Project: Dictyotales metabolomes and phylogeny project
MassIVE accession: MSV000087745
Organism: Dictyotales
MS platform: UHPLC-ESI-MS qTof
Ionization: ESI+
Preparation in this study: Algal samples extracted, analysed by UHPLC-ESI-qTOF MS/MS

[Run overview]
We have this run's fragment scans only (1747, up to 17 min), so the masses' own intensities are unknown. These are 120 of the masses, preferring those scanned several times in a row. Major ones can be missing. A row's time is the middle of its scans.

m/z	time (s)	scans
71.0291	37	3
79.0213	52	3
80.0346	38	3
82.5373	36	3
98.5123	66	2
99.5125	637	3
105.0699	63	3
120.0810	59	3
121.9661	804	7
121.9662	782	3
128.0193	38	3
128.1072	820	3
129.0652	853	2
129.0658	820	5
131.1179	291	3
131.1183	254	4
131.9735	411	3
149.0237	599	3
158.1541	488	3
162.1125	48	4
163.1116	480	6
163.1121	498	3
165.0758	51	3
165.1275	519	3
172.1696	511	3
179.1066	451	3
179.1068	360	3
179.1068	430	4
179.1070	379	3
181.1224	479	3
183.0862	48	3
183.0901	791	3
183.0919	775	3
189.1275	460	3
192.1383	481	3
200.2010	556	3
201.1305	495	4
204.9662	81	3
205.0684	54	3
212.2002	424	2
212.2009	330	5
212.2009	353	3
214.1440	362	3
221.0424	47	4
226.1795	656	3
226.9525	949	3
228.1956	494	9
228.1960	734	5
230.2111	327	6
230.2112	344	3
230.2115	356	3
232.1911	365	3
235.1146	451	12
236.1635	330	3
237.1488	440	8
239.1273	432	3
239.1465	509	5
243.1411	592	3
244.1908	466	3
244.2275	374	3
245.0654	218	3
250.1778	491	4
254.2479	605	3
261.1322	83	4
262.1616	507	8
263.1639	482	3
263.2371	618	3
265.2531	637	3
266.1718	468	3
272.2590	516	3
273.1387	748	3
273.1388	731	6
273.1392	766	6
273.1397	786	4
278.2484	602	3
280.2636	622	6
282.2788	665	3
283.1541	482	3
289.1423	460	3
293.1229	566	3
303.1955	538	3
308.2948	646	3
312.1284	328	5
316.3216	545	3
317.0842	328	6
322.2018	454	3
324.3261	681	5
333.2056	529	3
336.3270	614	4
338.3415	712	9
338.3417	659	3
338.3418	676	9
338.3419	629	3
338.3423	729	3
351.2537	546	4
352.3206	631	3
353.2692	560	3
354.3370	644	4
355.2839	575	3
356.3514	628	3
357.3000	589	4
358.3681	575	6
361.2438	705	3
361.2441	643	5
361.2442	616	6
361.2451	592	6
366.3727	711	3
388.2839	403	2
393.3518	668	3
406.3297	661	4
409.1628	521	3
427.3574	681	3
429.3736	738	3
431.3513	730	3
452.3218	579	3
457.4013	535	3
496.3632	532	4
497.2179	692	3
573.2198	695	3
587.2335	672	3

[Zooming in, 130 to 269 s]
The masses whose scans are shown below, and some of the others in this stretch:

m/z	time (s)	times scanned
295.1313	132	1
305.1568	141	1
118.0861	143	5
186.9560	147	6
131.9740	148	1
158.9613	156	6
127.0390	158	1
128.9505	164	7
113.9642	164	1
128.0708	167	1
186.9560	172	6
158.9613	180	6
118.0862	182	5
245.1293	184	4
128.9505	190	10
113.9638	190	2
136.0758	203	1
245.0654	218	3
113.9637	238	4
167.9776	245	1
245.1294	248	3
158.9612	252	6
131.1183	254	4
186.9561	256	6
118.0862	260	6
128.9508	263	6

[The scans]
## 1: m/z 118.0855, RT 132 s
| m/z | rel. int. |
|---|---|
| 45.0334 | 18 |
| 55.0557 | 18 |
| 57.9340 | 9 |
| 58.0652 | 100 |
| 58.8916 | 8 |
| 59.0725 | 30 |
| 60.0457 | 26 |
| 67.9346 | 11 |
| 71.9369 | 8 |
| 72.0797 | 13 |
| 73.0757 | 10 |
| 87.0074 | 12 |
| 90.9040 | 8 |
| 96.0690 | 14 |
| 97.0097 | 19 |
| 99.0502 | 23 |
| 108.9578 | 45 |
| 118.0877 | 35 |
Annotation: Ion formula probably C5H12NO2+.

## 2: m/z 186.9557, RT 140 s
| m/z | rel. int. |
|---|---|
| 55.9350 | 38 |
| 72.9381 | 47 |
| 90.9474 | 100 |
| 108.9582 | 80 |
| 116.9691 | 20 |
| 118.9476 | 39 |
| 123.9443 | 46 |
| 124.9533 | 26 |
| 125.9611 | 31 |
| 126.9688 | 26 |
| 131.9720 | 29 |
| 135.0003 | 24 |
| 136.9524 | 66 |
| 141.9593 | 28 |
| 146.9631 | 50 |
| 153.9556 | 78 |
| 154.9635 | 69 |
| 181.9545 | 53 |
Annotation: Likely inorganic or metal-containing ion. (p = 0.80)

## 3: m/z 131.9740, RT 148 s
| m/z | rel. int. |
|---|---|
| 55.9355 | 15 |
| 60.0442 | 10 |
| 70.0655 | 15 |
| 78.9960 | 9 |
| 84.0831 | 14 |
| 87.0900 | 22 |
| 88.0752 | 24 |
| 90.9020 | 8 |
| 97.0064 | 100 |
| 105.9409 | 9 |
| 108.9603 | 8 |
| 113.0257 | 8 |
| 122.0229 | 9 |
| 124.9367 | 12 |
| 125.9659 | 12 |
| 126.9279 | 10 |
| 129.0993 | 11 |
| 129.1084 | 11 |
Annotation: Unknown.

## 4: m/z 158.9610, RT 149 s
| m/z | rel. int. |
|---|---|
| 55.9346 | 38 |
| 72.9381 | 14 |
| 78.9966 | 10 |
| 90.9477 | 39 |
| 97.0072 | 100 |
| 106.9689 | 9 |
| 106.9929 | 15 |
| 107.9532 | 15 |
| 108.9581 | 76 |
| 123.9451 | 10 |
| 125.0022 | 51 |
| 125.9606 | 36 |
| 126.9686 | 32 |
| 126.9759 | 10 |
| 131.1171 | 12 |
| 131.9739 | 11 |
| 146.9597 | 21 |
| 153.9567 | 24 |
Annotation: Likely inorganic or metal-containing ion. (p = 0.80)

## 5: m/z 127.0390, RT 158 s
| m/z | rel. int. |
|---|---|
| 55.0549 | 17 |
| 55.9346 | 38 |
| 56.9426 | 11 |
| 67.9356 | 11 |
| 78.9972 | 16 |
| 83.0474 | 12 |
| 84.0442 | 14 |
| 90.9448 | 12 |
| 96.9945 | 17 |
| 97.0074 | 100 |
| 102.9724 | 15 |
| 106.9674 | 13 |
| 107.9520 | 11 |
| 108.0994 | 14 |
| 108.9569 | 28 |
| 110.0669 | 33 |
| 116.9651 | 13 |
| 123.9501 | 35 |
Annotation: Ion formula probably C6H7O3+. The call may need more than this one scan. Much of the strong signal is not assigned to this ion.

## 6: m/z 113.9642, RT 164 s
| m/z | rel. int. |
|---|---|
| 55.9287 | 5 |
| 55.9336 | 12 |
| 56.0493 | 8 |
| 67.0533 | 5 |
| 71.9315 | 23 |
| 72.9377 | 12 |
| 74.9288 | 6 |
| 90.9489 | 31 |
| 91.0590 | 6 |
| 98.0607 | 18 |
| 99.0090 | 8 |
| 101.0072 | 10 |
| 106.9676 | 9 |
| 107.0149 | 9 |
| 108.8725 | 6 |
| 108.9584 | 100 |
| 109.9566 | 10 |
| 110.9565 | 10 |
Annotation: Likely inorganic or metal-containing ion. (p = 0.80)

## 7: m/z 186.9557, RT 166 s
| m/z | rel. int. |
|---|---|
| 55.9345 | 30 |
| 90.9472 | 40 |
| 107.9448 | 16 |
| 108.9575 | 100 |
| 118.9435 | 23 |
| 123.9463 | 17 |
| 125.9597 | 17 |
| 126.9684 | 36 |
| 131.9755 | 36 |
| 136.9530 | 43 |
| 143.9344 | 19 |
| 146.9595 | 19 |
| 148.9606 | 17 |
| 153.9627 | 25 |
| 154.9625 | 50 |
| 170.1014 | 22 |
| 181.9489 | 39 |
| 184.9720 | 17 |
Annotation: Likely inorganic or metal-containing ion. (p = 0.80)

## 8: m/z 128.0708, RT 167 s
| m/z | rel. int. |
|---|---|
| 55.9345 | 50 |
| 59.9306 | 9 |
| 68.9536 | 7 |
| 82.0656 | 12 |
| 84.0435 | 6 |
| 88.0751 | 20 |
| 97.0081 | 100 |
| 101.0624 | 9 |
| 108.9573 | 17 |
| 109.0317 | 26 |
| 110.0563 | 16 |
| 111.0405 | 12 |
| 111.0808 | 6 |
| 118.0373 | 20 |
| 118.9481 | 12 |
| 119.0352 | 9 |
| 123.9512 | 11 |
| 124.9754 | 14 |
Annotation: Ion formula probably C6H10NO2+. Much of the strong signal is not assigned to this ion.

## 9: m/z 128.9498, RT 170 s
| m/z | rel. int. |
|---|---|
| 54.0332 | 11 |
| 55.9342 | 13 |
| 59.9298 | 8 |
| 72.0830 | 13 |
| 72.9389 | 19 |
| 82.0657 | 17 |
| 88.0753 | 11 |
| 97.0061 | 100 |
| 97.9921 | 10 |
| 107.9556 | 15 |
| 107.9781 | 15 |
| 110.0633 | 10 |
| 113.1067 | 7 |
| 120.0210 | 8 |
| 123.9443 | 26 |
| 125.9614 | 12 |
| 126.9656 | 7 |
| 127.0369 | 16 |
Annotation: Ion formula probably C2H3Cl2O2+. A better scan would help confirm this. Much of the strong signal is not assigned to this ion.

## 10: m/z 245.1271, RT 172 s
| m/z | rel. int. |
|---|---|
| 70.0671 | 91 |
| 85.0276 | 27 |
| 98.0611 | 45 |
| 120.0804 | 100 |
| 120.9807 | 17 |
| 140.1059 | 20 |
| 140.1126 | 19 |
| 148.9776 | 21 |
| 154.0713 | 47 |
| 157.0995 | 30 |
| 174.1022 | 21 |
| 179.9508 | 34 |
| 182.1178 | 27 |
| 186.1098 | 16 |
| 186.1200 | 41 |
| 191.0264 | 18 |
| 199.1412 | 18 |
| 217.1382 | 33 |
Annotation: Fragments with one fitting formula: 174.1022 C10H12N3+, 120.0804 C8H10N+, 85.0276 C4H5O2+. Possible markers: 120.0804 (phenylalanine immonium).

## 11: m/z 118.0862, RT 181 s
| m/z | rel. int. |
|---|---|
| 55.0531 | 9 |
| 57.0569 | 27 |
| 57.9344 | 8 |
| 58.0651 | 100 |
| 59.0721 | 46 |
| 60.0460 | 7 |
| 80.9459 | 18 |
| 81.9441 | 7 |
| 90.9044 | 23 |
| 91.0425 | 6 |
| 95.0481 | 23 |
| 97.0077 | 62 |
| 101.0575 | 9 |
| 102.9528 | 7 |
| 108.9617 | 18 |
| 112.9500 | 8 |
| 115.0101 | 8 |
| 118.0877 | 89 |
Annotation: Composition C5H12NO2+; not identified further. (p = 0.99).
Peak assignments: m/z 58.0651 C3H8N+; m/z 118.0877 C5H12NO2+ precursor

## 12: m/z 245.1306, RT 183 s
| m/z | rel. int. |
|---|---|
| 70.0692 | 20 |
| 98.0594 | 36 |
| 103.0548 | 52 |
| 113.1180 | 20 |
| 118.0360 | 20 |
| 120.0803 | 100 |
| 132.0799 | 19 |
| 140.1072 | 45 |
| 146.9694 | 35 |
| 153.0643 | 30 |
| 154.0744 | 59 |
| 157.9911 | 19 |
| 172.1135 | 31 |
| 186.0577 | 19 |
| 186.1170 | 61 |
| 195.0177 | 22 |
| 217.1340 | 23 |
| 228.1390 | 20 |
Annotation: Mass differences fit C3H9N to 186.0577. Fragments with one fitting formula: 140.1072 C8H14NO+, 103.0548 C8H7+.

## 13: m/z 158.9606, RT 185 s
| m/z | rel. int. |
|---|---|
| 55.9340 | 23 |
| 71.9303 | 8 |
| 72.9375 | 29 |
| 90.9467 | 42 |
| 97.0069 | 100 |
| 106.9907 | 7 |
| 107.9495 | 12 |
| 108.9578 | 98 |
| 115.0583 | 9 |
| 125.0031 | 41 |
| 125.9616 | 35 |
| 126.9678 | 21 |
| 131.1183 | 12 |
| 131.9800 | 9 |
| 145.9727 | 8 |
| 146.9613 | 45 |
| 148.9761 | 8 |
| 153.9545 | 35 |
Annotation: Likely inorganic or metal-containing ion. (p = 0.80)

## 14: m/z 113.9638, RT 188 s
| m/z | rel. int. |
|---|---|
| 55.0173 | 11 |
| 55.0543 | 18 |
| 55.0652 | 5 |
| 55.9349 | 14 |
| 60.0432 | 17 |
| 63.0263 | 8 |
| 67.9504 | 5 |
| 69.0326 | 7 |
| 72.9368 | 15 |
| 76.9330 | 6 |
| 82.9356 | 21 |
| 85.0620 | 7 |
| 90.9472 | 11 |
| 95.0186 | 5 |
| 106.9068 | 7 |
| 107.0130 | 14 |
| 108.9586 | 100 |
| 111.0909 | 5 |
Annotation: Likely inorganic or metal-containing ion. A better scan would help confirm this. (p = 0.78)

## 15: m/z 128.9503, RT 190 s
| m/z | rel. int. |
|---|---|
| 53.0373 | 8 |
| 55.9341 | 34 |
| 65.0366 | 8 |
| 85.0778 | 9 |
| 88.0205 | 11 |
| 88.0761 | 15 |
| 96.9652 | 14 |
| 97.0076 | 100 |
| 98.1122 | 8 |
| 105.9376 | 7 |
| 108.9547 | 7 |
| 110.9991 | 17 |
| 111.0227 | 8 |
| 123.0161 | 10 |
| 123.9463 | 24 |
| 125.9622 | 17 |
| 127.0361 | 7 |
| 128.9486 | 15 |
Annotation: Ion formula probably C2H3Cl2O2+. Much of the strong signal is not assigned to this ion.

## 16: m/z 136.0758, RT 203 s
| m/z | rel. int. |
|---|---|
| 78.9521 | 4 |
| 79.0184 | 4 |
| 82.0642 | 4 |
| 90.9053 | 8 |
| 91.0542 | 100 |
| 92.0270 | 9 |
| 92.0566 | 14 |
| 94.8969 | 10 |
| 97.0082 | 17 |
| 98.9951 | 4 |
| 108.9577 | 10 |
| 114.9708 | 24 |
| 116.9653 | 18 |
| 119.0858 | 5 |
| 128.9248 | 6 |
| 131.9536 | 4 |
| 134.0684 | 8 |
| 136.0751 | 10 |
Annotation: Ion formula probably C8H10NO+. (p = 0.86).
Peak assignments: m/z 91.0542 C7H7+

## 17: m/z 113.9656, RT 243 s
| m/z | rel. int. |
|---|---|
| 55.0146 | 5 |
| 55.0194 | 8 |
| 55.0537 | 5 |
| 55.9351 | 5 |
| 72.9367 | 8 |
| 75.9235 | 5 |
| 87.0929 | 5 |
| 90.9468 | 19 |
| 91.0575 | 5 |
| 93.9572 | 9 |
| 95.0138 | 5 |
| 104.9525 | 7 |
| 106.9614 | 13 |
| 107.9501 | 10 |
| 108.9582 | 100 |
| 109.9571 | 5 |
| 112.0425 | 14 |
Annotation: Likely inorganic or metal-containing ion. (p = 0.65)

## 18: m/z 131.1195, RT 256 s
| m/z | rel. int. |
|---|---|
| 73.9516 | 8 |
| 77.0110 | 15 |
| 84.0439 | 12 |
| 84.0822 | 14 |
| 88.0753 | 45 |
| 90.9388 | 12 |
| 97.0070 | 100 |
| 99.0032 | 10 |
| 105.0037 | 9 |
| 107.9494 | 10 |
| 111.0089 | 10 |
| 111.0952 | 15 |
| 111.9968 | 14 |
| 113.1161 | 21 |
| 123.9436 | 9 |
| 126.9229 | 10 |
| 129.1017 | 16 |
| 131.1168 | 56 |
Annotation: Fragments with one fitting formula: 88.0753 C4H10NO+.

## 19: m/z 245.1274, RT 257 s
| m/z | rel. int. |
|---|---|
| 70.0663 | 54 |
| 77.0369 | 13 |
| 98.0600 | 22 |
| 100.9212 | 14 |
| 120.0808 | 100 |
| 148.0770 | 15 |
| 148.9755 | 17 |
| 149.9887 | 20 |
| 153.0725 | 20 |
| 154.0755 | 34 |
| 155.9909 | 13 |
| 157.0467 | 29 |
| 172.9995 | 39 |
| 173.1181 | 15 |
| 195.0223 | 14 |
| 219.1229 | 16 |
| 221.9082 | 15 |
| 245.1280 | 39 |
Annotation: Composition C14H17N2O2+; not identified further. Much of the strong signal is not assigned to this ion.

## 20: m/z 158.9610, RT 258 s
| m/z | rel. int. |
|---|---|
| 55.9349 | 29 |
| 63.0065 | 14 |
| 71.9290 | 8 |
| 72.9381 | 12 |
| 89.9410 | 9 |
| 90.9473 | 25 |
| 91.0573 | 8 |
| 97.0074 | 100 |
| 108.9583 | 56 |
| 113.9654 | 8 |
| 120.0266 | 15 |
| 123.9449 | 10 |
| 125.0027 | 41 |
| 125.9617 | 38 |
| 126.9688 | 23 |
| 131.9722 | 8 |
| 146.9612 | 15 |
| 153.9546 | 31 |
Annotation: Likely inorganic or metal-containing ion. (p = 0.80)

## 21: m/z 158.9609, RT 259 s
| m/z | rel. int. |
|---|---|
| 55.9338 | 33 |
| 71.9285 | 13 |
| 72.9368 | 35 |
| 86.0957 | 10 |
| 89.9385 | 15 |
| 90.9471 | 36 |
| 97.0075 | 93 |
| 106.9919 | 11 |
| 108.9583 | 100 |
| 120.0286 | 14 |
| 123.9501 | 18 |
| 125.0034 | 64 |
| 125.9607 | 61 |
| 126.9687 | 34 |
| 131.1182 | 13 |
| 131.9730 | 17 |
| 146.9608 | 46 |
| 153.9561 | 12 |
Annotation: Likely inorganic or metal-containing ion. (p = 0.80)

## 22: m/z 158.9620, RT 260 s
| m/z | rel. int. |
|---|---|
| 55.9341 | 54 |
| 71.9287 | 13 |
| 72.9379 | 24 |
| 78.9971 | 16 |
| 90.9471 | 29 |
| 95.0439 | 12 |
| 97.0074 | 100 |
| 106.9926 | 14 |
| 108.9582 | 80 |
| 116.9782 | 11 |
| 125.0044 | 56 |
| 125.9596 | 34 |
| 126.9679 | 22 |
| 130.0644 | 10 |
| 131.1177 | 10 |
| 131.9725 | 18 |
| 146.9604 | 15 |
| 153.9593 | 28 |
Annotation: Likely salt cluster ion. (p = 0.80)

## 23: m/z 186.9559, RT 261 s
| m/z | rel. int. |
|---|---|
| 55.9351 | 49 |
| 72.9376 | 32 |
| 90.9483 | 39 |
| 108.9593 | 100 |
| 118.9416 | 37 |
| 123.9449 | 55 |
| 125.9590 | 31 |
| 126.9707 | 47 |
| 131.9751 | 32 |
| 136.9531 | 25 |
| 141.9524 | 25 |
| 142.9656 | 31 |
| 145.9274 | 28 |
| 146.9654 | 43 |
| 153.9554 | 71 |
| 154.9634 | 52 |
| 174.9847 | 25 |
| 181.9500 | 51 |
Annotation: Likely inorganic or metal-containing ion. (p = 0.80)

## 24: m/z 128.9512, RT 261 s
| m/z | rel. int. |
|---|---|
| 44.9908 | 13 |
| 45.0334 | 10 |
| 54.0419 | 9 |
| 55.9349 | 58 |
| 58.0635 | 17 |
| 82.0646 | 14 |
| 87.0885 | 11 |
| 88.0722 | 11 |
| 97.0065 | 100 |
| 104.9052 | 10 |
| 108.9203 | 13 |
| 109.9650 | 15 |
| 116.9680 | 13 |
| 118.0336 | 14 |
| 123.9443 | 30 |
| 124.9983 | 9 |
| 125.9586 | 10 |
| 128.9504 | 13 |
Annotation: Unknown.

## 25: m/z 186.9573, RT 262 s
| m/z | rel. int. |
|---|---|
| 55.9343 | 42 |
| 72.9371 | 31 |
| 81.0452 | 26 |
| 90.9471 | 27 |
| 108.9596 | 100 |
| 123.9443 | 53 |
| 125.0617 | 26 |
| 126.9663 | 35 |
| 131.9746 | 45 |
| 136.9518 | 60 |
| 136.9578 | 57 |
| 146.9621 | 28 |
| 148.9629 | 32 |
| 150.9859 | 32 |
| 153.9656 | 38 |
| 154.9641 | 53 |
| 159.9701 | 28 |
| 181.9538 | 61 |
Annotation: Likely inorganic or metal-containing ion. (p = 0.65)

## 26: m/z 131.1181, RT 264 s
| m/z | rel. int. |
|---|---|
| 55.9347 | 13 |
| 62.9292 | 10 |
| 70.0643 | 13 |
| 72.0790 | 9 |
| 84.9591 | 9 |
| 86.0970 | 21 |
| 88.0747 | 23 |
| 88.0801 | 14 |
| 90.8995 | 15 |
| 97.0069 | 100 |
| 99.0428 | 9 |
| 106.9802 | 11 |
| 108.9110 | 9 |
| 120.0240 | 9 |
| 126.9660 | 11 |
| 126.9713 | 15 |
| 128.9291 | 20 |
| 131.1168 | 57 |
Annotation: Ion formula probably C6H15N2O+. Much of the strong signal is not assigned to this ion.

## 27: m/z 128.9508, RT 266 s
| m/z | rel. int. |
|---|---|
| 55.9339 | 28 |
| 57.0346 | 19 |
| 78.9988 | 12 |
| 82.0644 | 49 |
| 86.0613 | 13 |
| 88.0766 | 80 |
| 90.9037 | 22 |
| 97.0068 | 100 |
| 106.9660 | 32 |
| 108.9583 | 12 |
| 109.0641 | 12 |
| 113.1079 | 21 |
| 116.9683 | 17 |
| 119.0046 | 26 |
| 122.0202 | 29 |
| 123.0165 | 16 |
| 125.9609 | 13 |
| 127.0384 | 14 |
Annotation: Ion formula probably C2H3Cl2O2+. A better scan would help confirm this. Much of the strong signal is not assigned to this ion.

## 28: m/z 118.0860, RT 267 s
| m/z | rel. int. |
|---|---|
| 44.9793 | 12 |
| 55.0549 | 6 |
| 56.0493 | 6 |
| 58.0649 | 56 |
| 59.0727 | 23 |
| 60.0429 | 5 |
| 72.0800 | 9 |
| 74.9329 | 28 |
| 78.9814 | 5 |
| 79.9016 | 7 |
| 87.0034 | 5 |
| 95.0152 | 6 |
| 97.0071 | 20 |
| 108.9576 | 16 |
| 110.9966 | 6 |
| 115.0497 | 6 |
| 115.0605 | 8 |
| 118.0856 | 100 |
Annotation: Composition C5H12NO2+; not identified further.

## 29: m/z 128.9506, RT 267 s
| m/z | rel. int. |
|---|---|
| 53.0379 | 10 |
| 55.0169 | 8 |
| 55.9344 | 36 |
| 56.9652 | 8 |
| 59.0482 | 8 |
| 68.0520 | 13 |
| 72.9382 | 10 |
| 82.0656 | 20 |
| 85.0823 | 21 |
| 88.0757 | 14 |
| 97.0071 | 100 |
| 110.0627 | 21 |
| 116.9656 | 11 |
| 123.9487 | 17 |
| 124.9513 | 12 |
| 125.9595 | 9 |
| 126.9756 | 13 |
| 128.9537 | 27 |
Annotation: Ion formula probably C2H3Cl2O2+. A better scan would help confirm this. Much of the strong signal is not assigned to this ion.

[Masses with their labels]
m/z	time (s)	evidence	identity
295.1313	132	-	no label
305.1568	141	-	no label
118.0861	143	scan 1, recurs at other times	tentatively C5H12NO2+ (perhaps background, or a peak's tail)
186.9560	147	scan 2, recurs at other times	probably an inorganic or metal-containing ion (perhaps background, or a peak's tail)
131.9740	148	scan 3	no label
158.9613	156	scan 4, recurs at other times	probably an inorganic or metal-containing ion (perhaps background, or a peak's tail)
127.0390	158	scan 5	tentatively C6H7O3+ (the spectrum may be mixed)
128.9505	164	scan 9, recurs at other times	tentatively C2H3Cl2O2+ (the spectrum may be mixed) (perhaps background, or a peak's tail)
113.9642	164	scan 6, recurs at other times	probably an inorganic or metal-containing ion (perhaps background, or a peak's tail)
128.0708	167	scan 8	tentatively C6H10NO2+ (the spectrum may be mixed)
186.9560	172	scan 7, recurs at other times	probably an inorganic or metal-containing ion (perhaps background, or a peak's tail)
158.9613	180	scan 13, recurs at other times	probably an inorganic or metal-containing ion (perhaps background, or a peak's tail)
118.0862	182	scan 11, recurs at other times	C5H12NO2+ (perhaps background, or a peak's tail)
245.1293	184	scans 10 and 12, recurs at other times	no label (perhaps background, or a peak's tail)
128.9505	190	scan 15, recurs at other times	tentatively C2H3Cl2O2+ (the spectrum may be mixed) (perhaps background, or a peak's tail)
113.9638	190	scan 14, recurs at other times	probably an inorganic or metal-containing ion (perhaps background, or a peak's tail)
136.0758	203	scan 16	tentatively C8H10NO+
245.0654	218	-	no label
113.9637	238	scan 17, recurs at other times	probably an inorganic or metal-containing ion (perhaps background, or a peak's tail)
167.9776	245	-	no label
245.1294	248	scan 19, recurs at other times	probably C14H17N2O2+ (the spectrum may be mixed) (perhaps background, or a peak's tail)
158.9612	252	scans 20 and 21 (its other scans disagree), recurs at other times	probably an inorganic or metal-containing ion (perhaps background, or a peak's tail)
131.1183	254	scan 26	tentatively C6H15N2O+ (the spectrum may be mixed)
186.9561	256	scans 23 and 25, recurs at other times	probably an inorganic or metal-containing ion (perhaps background, or a peak's tail)
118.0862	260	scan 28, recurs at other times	probably C5H12NO2+ (perhaps background, or a peak's tail)
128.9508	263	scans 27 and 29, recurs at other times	tentatively C2H3Cl2O2+ (the spectrum may be mixed) (perhaps background, or a peak's tail)